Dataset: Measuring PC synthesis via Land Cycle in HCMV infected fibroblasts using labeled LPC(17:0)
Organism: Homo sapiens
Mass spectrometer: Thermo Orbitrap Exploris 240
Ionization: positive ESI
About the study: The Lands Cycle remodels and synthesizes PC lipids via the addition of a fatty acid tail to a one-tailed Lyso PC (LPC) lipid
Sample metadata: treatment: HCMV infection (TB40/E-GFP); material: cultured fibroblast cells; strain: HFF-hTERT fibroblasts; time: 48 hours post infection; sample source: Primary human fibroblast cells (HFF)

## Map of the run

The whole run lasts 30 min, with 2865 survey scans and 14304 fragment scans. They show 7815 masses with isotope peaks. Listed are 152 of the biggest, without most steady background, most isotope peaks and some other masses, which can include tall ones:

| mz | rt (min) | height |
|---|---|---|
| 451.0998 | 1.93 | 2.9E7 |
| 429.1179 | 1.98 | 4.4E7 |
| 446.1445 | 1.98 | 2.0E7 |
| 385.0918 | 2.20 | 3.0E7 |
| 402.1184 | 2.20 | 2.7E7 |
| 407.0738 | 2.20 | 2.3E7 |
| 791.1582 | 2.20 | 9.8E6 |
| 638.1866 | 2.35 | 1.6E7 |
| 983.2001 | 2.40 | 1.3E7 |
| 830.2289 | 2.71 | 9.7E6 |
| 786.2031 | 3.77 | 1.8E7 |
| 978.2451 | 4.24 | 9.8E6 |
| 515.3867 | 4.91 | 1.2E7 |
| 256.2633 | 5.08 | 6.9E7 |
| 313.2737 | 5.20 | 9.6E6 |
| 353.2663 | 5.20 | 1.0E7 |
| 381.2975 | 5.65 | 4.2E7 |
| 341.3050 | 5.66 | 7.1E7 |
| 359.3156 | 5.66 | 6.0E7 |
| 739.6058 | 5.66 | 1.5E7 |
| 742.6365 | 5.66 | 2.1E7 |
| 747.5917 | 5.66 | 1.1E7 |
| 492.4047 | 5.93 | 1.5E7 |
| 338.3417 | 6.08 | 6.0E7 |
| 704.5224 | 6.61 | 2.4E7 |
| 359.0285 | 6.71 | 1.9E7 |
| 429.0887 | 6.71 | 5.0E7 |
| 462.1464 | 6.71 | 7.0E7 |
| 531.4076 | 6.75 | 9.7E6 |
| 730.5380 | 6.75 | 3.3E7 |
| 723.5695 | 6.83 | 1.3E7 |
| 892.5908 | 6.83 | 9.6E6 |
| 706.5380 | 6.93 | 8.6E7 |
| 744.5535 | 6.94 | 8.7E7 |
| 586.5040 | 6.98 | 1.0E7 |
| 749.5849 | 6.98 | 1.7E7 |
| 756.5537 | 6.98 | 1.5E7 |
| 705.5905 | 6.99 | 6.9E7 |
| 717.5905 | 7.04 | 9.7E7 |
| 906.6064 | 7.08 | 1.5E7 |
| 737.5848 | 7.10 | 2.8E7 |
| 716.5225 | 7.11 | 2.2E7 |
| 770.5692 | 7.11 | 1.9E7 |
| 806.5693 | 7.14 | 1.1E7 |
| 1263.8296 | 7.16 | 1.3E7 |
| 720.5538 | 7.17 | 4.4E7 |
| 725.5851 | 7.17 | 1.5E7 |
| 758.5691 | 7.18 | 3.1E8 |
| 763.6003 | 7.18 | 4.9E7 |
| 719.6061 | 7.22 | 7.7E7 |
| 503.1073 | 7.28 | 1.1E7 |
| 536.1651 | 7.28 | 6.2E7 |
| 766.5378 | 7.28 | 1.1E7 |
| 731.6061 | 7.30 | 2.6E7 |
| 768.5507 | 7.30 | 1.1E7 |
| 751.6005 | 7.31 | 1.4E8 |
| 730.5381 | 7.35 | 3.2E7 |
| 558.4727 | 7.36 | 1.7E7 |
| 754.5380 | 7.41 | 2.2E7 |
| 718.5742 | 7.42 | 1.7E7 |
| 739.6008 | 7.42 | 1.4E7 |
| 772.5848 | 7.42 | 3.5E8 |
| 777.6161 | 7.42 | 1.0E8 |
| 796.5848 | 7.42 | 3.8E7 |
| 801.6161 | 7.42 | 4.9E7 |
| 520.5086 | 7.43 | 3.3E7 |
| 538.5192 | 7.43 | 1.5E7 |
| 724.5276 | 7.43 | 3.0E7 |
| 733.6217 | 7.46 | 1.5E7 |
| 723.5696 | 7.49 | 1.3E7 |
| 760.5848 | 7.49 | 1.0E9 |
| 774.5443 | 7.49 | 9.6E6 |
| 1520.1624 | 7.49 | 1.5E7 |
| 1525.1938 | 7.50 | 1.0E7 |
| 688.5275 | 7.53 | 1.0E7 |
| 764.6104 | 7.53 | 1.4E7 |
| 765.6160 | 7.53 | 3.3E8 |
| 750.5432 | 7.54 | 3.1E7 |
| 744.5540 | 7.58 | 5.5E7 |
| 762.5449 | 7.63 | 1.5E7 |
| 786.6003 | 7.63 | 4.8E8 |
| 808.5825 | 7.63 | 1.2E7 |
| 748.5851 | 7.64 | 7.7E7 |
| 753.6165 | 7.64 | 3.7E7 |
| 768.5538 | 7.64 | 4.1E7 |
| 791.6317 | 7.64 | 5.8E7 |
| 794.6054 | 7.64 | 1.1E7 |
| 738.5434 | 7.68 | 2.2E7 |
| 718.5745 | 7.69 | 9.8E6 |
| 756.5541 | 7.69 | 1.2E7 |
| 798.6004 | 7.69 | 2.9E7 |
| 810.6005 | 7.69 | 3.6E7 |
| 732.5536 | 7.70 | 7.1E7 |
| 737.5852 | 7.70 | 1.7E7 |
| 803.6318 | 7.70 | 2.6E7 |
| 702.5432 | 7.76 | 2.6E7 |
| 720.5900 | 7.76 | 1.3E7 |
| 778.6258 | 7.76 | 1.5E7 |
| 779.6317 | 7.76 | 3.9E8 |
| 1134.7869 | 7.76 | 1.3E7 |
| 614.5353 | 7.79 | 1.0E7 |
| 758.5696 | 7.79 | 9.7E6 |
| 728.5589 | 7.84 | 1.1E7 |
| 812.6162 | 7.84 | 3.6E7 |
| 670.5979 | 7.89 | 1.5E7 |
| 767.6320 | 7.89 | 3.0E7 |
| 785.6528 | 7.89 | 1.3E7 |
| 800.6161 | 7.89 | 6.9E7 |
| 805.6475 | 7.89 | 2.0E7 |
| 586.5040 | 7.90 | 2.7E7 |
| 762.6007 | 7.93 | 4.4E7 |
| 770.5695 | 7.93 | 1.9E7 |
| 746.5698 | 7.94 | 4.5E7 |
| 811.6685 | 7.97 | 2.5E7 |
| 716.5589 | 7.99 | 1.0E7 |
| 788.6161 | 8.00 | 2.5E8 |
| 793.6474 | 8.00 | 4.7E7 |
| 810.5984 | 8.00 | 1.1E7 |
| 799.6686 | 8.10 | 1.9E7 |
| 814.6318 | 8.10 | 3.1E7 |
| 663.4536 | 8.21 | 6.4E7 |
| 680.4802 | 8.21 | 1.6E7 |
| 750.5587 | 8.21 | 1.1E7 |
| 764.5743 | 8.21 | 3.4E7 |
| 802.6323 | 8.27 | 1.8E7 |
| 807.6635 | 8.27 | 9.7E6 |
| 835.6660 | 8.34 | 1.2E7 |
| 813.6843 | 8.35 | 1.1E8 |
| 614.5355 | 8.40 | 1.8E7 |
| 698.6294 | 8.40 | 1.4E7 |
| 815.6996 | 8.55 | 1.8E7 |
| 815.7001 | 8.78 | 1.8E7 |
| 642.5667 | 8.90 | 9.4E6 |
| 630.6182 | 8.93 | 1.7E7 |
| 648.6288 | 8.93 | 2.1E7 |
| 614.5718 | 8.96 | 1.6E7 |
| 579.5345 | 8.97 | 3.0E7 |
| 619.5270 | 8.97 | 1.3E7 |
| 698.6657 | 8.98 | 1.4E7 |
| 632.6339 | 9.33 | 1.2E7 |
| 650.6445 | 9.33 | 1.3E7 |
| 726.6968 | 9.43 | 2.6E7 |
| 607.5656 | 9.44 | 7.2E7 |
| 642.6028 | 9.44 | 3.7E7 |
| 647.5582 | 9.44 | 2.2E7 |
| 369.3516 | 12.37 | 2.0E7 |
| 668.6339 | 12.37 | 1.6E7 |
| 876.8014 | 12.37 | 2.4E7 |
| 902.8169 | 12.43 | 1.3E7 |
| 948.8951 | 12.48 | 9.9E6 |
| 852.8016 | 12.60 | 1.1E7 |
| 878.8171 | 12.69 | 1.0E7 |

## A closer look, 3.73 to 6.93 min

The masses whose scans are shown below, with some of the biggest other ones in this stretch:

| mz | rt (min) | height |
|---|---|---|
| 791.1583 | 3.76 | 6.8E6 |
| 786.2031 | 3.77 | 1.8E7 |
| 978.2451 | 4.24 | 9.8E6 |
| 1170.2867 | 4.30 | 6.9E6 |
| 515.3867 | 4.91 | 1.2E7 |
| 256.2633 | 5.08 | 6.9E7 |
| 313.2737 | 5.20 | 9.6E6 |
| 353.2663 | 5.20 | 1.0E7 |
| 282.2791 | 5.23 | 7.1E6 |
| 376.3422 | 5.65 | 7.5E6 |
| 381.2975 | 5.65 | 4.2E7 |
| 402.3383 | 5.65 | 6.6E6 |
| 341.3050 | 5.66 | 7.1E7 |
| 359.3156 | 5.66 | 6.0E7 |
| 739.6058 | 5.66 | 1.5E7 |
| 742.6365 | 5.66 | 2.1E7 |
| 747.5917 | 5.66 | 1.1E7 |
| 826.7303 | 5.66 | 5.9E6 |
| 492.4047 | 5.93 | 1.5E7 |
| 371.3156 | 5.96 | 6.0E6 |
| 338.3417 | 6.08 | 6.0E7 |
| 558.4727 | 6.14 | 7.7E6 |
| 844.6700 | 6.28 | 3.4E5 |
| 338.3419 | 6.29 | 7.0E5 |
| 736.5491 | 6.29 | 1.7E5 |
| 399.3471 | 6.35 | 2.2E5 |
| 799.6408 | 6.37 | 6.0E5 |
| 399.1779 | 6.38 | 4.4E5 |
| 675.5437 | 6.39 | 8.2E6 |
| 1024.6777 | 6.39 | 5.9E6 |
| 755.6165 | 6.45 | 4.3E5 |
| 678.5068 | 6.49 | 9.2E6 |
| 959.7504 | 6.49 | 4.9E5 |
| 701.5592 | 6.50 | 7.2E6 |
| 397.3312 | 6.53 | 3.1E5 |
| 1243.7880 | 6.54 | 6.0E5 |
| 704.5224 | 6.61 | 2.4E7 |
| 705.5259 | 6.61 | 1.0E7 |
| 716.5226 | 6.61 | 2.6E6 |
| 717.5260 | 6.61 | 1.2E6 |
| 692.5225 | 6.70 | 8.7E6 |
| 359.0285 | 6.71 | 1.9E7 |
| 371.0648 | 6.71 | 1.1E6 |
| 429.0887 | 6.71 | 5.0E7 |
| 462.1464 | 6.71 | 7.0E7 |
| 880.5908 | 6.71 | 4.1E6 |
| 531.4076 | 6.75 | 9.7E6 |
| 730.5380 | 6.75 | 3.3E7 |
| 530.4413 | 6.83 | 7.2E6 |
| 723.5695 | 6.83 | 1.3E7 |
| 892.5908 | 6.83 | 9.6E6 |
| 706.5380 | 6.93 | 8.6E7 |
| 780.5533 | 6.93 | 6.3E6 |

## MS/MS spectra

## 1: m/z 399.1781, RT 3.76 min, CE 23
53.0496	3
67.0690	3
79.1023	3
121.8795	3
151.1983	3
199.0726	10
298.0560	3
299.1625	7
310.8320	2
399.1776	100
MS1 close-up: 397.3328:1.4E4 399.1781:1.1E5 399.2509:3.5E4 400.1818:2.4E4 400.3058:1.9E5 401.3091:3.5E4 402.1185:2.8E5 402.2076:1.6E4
Ion formula probably C21H28NaO6+. A better scan would help confirm this.

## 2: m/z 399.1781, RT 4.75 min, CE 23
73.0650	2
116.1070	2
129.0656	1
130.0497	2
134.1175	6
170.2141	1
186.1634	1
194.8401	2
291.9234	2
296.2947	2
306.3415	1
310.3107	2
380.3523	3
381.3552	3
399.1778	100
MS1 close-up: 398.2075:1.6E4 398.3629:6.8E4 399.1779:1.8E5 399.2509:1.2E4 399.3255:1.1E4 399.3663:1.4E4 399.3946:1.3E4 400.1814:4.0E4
Ion formula probably C21H28NaO6+. This ion alone may not settle the call.

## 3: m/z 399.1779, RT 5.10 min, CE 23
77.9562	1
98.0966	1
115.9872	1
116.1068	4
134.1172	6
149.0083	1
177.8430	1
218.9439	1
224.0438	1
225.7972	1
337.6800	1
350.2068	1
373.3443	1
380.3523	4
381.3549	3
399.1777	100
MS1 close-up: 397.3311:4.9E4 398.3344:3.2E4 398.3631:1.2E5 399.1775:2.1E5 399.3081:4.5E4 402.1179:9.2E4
Formula: undetermined. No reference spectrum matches.

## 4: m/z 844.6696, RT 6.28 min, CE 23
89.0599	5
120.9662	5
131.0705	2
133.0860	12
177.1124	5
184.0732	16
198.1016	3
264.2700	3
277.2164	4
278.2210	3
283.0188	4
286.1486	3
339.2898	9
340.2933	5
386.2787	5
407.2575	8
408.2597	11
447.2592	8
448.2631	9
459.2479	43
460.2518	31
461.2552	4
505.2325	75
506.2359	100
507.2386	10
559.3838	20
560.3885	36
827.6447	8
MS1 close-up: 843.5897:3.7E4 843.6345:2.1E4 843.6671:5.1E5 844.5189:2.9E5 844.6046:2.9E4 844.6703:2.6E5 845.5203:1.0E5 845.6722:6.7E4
Formula: undetermined. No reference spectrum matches. The spectrum may be mixed.

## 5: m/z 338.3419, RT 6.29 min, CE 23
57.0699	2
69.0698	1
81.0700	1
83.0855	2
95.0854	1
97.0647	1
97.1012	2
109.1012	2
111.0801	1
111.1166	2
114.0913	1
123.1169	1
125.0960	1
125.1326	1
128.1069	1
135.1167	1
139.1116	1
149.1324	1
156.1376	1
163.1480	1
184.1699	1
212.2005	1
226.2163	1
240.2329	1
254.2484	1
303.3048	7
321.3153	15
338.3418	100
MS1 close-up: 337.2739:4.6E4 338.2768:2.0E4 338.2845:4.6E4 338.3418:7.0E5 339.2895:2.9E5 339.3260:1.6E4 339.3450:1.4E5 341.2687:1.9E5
C22H44NO+; most likely C22H43NO as [M+H]+. No structure assigned. Likely class: Fatty Acyls.

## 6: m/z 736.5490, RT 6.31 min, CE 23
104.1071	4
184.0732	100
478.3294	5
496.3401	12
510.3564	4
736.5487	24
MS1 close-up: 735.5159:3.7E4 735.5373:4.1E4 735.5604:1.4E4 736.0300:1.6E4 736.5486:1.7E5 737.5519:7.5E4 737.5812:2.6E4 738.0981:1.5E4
C39H79NO9P+; most likely C39H78NO9P as [M+H]+. No structure assigned.

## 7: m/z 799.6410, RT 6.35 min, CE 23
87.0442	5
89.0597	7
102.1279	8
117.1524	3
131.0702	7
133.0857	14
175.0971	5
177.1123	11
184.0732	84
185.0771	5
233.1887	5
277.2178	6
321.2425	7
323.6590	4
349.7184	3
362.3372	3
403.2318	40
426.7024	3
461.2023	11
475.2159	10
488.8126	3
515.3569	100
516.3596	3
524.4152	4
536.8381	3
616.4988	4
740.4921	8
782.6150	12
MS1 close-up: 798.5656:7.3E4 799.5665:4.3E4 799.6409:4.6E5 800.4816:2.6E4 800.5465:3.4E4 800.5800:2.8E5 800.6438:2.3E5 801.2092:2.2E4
Mass differences fit NH3 to 782.6150. Formula: undetermined. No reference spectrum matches.

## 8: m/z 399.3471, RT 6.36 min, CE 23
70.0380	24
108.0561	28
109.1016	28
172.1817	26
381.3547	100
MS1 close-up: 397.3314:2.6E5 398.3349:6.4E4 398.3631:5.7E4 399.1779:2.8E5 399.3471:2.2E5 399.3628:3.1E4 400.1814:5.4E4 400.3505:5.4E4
Ion formula probably C24H47O4+. The spectrum may be mixed.

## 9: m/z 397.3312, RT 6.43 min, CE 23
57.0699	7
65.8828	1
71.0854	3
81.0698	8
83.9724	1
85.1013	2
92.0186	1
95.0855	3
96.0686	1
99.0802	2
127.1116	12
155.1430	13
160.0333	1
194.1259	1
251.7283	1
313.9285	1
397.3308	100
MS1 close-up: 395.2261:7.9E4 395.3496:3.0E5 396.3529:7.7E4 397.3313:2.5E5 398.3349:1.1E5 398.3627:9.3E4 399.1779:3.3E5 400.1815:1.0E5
Ion formula C24H45O4+; adduct and structure open. Possibly formed in the source.

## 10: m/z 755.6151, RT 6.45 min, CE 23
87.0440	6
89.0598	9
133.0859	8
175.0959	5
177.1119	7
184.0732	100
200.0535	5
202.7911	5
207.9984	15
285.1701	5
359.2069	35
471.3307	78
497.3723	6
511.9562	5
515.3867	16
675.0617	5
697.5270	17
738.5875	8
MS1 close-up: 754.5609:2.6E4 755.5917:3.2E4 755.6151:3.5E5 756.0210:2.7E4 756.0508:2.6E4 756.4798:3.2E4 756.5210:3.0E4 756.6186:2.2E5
Formula: undetermined. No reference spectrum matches.

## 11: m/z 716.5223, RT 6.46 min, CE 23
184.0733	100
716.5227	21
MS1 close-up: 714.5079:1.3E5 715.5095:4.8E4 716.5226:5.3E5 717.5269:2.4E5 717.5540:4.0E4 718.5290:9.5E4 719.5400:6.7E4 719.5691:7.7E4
C39H75NO8P+; most likely C39H74NO8P as [M+H]+. No structure assigned. Likely class: Glycerophospholipids.

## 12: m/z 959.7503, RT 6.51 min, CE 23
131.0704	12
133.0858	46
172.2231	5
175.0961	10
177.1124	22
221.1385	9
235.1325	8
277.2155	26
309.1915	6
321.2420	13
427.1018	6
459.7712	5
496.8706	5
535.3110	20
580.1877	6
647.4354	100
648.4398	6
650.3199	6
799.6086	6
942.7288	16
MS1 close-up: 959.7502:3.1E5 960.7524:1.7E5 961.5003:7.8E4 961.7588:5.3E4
Formula: undetermined. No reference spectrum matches.

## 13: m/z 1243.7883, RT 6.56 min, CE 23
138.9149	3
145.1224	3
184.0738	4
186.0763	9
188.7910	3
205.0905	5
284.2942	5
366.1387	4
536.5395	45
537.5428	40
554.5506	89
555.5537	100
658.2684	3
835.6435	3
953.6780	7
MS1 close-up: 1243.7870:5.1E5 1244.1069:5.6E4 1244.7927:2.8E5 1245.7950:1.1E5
Ion formula probably C61H115N2O23+. Some main peaks are unassigned, so the spectrum may be mixed.

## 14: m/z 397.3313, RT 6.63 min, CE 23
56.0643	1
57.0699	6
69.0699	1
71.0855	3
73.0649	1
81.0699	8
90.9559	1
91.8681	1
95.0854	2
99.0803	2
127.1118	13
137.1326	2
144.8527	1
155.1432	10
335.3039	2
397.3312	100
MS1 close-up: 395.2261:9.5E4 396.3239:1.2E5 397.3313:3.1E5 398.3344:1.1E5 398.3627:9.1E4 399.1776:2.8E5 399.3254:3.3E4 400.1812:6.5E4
Ion formula C24H45O4+; adduct and structure open. Possibly formed in the source.

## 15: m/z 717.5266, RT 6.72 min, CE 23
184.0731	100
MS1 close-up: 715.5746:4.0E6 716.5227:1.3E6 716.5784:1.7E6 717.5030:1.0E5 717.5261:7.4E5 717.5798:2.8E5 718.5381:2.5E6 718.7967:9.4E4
Ion formula probably C39H75NO8P+.

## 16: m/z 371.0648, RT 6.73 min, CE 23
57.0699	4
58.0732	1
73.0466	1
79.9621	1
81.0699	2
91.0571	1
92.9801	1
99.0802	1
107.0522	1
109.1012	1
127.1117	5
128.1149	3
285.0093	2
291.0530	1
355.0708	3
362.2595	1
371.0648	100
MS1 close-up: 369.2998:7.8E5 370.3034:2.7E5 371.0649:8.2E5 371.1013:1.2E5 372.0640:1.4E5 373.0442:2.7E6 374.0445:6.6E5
Probably not a sample metabolite as such: aluminium adduct ion, AlC17H16N2O4S+.

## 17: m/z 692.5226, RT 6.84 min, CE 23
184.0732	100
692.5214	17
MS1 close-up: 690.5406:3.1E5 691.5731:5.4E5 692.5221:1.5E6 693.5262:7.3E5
C37H75NO8P+; most likely C37H74NO8P as [M+H]+. No structure assigned. Likely class: Glycerophospholipids.

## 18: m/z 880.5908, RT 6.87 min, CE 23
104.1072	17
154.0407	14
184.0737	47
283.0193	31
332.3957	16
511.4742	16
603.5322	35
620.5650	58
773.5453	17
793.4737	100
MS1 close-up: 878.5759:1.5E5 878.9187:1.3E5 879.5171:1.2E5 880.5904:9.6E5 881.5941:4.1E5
Ion formula probably C45H87NO13P+. A better scan would help confirm this.

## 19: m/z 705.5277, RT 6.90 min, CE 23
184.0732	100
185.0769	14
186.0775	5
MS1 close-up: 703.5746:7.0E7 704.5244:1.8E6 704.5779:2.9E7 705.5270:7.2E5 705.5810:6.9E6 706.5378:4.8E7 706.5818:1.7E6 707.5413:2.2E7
Probably PE 33:1, C38H74NO8P, as [M+H]+. What was isolated is the M+1 isotope of that ion. The spectrum may be mixed.

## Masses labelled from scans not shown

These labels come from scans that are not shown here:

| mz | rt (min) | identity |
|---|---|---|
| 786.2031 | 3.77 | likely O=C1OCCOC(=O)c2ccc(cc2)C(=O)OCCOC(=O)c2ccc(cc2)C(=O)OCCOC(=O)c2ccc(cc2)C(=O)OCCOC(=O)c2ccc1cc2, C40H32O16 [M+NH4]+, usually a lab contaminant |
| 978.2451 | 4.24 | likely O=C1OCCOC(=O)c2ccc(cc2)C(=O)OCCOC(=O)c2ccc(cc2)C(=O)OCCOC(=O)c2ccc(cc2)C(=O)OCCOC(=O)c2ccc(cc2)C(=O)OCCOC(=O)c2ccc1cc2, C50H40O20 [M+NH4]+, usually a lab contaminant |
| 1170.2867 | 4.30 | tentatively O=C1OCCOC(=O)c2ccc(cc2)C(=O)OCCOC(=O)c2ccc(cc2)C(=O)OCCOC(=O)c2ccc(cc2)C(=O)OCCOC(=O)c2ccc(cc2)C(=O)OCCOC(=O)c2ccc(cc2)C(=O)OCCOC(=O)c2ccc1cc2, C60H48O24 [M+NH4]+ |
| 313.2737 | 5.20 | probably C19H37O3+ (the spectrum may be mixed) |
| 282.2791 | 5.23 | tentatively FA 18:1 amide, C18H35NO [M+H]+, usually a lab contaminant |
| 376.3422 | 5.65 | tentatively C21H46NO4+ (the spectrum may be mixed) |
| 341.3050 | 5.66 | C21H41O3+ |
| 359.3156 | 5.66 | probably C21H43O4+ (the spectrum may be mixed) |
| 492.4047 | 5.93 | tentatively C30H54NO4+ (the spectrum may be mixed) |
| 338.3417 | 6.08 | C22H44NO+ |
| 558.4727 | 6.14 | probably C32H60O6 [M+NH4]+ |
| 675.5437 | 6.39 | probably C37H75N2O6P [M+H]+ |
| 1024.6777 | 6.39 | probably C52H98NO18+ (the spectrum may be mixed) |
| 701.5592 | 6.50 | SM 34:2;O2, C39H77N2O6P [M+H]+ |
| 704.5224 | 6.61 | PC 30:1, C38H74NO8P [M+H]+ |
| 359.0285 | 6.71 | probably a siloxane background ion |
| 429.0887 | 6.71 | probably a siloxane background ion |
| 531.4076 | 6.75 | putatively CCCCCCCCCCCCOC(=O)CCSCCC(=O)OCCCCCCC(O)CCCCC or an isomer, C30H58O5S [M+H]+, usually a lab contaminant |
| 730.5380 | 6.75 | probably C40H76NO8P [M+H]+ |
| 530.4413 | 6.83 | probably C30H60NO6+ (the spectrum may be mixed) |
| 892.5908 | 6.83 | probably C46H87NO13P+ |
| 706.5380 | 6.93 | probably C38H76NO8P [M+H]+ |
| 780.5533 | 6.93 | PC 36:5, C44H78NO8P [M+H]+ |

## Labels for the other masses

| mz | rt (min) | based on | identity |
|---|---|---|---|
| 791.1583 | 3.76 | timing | probably [M+Na]+ of the molecule that gives 786.2031 (C40H32O16), usually a lab contaminant |
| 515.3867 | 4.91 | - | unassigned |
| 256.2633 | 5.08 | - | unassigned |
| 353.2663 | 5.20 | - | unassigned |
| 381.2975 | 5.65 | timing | probably [M+Na]+ of the molecule that gives 359.3156 (C21H42O4) |
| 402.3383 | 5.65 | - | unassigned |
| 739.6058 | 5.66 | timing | probably [2M+Na]+ of the molecule that gives 359.3156 (C21H42O4) |
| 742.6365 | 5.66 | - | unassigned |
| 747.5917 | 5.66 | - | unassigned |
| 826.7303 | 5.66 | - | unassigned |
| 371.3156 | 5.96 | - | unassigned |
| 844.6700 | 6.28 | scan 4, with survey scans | probably an isotope peak of 843.6671 |
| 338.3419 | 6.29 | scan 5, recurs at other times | probably C22H43NO [M+H]+ (perhaps background, or a peak's tail) |
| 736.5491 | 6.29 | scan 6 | probably C39H78NO9P [M+H]+ |
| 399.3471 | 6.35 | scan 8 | tentatively C24H47O4+ (the spectrum may be mixed) |
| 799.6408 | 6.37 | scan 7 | unassigned |
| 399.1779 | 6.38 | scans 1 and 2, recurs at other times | tentatively C21H28NaO6+ (perhaps background, or a peak's tail) |
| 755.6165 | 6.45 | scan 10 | unassigned |
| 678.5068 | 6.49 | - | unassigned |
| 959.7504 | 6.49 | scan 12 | unassigned |
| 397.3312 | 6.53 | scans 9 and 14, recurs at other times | C24H45O4+ (perhaps background, or a peak's tail) |
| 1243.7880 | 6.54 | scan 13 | tentatively C61H115N2O23+ (the spectrum may be mixed) |
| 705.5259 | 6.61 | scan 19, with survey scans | probably an isotope peak of 704.5224 |
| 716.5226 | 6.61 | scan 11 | probably C39H74NO8P [M+H]+ |
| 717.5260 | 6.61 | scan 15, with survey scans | probably an isotope peak of 716.5226 |
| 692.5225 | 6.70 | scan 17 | probably C37H74NO8P [M+H]+ |
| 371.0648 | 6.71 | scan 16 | probably an aluminium adduct ion |
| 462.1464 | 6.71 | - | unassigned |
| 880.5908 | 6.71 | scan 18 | tentatively C45H87NO13P+ |
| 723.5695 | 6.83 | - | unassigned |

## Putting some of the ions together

- At 3.77 min, 2 masses probably come from one molecule, likely O=C1OCCOC(=O)c2ccc(cc2)C(=O)OCCOC(=O)c2ccc(cc2)C(=O)OCCOC(=O)c2ccc(cc2)C(=O)OCCOC(=O)c2ccc1cc2 (C40H32O16), usually a lab contaminant: 786.2031 [M+NH4]+ and 791.1583 [M+Na]+.
- At 5.66 min, 3 masses probably come from one molecule, C21H42O4: 359.3156 [M+H]+, 381.2975 [M+Na]+ and 739.6058 [2M+Na]+.